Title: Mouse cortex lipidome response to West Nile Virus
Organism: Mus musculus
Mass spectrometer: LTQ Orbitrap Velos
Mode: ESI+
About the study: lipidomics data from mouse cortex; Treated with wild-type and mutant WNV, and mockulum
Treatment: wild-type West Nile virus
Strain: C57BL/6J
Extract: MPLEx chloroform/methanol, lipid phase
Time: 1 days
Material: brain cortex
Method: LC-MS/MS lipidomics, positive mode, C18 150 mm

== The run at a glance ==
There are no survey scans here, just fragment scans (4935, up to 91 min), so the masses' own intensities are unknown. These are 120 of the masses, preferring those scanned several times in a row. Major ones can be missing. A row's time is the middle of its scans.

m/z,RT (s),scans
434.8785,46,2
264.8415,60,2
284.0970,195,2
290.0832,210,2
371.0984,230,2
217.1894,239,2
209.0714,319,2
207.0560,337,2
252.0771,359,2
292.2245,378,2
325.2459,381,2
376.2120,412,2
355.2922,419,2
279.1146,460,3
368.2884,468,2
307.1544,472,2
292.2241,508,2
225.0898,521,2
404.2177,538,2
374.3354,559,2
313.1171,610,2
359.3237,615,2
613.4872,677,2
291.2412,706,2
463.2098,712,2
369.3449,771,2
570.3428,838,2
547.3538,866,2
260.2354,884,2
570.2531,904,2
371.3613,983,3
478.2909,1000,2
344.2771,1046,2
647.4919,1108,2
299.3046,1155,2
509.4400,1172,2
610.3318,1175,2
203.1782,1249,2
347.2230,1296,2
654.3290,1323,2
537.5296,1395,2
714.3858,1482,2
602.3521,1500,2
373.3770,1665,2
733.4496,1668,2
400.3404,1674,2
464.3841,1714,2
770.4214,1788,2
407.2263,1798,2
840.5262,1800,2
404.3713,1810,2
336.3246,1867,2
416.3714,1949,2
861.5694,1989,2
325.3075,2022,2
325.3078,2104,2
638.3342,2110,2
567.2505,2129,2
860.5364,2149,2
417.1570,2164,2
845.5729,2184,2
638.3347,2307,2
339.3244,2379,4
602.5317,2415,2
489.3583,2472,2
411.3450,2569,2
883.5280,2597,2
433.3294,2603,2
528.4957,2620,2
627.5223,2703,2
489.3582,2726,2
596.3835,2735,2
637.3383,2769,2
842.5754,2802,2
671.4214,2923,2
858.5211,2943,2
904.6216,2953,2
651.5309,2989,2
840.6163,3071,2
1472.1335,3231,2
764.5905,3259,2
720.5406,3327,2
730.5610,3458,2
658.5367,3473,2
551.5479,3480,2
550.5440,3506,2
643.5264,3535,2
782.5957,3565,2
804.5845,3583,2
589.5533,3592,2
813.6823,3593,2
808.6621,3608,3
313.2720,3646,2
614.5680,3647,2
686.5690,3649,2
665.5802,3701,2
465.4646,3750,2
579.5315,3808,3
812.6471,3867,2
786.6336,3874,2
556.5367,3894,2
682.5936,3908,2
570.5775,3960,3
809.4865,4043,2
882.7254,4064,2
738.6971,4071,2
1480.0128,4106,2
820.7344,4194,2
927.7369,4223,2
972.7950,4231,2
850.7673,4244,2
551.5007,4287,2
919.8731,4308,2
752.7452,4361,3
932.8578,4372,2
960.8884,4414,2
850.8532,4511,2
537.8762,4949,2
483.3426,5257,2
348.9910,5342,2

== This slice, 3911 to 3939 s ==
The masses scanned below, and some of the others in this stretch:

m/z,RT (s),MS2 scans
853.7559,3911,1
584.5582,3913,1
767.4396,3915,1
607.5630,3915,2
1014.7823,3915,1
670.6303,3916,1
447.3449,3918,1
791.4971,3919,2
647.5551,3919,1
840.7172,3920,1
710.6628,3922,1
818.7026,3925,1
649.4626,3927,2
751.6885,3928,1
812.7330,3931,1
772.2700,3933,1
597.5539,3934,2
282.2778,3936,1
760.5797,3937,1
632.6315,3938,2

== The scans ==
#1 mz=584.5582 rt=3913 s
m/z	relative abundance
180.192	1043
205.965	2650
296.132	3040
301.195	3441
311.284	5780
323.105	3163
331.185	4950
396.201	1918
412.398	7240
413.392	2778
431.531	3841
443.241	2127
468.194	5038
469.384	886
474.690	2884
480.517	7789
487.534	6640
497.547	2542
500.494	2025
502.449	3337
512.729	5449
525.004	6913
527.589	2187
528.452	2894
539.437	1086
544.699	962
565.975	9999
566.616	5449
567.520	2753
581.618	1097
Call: Tentative composition C36H74NO4+.

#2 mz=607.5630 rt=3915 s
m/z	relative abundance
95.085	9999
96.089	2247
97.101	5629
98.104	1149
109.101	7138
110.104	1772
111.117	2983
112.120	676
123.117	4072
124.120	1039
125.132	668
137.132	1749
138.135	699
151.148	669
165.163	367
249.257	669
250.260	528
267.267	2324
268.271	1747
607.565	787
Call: The ion is C39H75O4+. (p = 1.00). Likely class: Glycerolipids.
Fragment ions: 607.565 precursor | 267.267 C18H35O+ | 249.257 C18H33+ | 151.148 C11H19+ | 137.132 C10H17+ | 125.132 C9H17+ | 123.117 C9H15+ | 111.117 C8H15+ | 109.101 C8H13+ | 97.101 C7H13+ | 95.085 C7H11+

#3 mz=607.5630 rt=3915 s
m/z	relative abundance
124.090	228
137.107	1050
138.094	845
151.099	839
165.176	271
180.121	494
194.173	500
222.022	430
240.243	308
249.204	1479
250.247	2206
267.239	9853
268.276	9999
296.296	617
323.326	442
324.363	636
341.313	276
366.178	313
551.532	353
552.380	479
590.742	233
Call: The ion is C39H75O4+. This scan alone may not settle the call. Some main peaks are unassigned, so the spectrum may be mixed.

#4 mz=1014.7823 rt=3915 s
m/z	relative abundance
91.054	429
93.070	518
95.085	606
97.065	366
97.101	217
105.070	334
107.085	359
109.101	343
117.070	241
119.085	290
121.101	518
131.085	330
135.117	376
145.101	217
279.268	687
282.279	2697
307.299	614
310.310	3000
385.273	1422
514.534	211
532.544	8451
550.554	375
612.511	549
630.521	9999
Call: Small ions: 121.101 C9H13+, 95.085 C7H11+, 93.070 C7H9+. Formula: undetermined. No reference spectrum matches.

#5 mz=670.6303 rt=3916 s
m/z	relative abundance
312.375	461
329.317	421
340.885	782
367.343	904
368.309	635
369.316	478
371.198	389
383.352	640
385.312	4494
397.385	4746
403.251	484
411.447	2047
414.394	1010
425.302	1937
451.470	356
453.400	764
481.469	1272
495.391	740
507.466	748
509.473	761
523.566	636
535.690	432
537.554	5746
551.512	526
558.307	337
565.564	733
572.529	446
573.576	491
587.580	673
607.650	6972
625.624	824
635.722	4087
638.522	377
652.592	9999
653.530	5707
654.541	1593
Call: Tentative composition C41H84NO5+. This scan alone may not settle the call. Some main peaks are unassigned, so the spectrum may be mixed.

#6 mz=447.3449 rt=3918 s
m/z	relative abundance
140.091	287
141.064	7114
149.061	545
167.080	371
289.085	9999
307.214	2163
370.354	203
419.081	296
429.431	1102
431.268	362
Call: Tentative composition C28H47O4+. This scan alone may not settle the call. Some main peaks are unassigned, so the spectrum may be mixed.

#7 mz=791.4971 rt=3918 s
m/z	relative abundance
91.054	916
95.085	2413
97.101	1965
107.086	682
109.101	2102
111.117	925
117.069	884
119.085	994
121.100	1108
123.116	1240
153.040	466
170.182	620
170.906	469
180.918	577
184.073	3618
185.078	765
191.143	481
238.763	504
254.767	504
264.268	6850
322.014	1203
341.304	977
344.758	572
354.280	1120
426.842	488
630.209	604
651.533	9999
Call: Small ions: 123.116 C9H15+, 121.100 C9H13+, 119.085 C9H11+, 117.069 C9H9+, 111.117 C8H15+, 109.101 C8H13+, 107.086 C8H11+, 97.101 C7H13+, 95.085 C7H11+, 91.054 C7H7+. Formula: undetermined. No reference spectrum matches.

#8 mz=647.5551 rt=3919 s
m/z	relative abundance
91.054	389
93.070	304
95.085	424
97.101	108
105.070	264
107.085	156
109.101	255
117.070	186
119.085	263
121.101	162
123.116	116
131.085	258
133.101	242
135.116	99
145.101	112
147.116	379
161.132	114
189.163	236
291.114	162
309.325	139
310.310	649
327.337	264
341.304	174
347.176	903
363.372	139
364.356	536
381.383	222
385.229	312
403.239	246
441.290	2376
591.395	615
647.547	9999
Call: Small ions: 147.116 C11H15+, 133.101 C10H13+, 131.085 C10H11+, 121.101 C9H13+, 119.085 C9H11+, 117.070 C9H9+, 109.101 C8H13+, 107.085 C8H11+, 105.070 C8H9+, 95.085 C7H11+, 93.070 C7H9+, 91.054 C7H7+. Formula: undetermined. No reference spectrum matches.

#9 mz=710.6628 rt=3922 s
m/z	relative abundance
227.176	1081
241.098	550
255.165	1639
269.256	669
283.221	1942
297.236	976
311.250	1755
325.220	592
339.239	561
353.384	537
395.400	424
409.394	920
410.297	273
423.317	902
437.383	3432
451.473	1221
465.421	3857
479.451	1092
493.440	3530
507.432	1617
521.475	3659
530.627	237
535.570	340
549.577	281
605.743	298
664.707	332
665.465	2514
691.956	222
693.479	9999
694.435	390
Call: Tentative composition C44H88NO5+. Some main peaks are unassigned, so the spectrum may be mixed.

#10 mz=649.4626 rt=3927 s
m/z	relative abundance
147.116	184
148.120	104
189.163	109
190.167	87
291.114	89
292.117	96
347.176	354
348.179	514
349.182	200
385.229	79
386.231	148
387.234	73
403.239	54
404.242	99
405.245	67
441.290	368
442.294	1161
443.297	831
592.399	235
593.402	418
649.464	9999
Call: Neutral losses: C4H8 to 593.402. Small ions: 147.116 C11H15+. Formula: undetermined. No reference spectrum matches.

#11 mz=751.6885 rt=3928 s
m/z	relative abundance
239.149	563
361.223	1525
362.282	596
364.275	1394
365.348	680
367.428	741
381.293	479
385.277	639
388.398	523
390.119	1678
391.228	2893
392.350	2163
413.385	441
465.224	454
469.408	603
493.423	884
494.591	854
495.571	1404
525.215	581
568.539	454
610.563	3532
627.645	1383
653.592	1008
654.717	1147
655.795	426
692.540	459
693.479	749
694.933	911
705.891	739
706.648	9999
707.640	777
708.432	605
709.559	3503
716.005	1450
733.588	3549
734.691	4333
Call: Tentative composition C46H91N2O5+. This scan alone may not settle the call. (p = 0.69).
Fragment ions: 627.645 C44H83O+ | 493.423 C31H57O4+ | 392.350 C25H46NO2+ | 367.428 C26H55+ | 364.275 C26H36O+• | 362.282 C26H36N+

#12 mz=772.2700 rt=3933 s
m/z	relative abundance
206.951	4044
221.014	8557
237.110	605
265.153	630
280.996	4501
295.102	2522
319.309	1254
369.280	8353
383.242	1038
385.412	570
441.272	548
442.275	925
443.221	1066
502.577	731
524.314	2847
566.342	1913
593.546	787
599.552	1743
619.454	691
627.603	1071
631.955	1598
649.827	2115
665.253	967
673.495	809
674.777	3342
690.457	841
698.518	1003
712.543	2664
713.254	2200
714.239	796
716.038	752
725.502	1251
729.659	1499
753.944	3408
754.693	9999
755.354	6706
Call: Reads as siloxane background ion. This scan alone may not settle the call. (p = 0.93)

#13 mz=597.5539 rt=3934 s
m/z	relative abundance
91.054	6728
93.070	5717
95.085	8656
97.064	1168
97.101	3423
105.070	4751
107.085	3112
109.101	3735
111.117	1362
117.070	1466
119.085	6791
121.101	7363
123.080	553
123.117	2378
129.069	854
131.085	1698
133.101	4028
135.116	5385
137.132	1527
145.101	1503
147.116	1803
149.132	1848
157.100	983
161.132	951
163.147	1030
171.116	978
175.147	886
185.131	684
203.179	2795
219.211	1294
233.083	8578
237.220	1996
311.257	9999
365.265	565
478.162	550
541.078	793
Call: Small ions: 171.116 C13H15+, 161.132 C12H17+, 149.132 C11H17+, 147.116 C11H15+, 145.101 C11H13+, 137.132 C10H17+, 135.116 C10H15+, 133.101 C10H13+, 131.085 C10H11+, 129.069 C10H9+, 123.117 C9H15+, 121.101 C9H13+, 119.085 C9H11+, 117.070 C9H9+, 111.117 C8H15+, 109.101 C8H13+, 107.085 C8H11+, 105.070 C8H9+, 97.101 C7H13+, 95.085 C7H11+, 93.070 C7H9+, 91.054 C7H7+. Formula: undetermined. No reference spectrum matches.

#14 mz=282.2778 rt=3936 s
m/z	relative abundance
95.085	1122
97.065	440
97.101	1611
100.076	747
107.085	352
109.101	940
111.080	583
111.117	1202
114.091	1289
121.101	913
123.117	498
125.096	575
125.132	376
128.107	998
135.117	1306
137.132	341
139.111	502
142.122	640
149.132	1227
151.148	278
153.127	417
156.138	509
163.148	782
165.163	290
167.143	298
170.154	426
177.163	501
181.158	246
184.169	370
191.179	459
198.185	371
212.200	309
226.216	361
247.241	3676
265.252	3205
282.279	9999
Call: The ion is C18H36NO+. (p = 1.00). Likely class: Fatty Acyls.
Fragment ions: 282.279 precursor | 265.252 C18H33O+ loss of NH3 | 247.241 C18H31+ loss of H2O + NH3 | 226.216 C14H28NO+ loss of C4H8 | 212.200 C13H26NO+ loss of C5H10 | 198.185 C12H24NO+ loss of C6H12 | 184.169 C11H22NO+ loss of C7H14 | 181.158 C12H21O+ | 170.154 C10H20NO+ | 167.143 C11H19O+ | 165.163 C12H21+ | 156.138 C9H18NO+ | 153.127 C10H17O+ | 151.148 C11H19+ | 149.132 C11H17+ | 142.122 C8H16NO+ | 139.111 C9H15O+ | 137.132 C10H17+ | 135.117 C10H15+ | 128.107 C7H14NO+ | 125.132 C9H17+ | 125.096 C8H13O+ | 123.117 C9H15+ | 121.101 C9H13+ | 114.091 C6H12NO+ | 111.117 C8H15+ | 111.080 C7H11O+ | 109.101 C8H13+ | 107.085 C8H11+ | 100.076 C5H10NO+ | 97.101 C7H13+ | 97.065 C6H9O+ | 95.085 C7H11+

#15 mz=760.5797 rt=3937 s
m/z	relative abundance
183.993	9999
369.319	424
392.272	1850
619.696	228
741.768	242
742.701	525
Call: Tentative composition C42H83NO8P+. This scan alone may not settle the call.

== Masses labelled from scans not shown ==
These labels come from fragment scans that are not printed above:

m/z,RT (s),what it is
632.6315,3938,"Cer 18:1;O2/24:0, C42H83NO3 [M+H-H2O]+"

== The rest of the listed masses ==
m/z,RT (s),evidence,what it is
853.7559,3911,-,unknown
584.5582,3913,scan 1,tentatively C36H74NO4+
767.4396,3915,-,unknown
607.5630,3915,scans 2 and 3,C39H75O4+
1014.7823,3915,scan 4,unknown
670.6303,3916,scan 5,tentatively C41H84NO5+ (the spectrum may be mixed)
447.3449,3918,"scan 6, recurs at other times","tentatively C28H47O4+ (the spectrum may be mixed) (perhaps background, or a peak's tail)"
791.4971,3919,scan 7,unknown
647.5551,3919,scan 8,unknown
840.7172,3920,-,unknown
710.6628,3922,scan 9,tentatively C44H88NO5+ (the spectrum may be mixed)
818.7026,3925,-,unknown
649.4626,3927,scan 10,unknown
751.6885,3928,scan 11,tentatively C46H91N2O5+
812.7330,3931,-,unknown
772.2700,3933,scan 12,probably a siloxane background ion
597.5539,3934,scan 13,unknown
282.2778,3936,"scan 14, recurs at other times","C18H36NO+ (perhaps background, or a peak's tail)"
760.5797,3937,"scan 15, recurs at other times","tentatively C42H83NO8P+ (perhaps background, or a peak's tail)"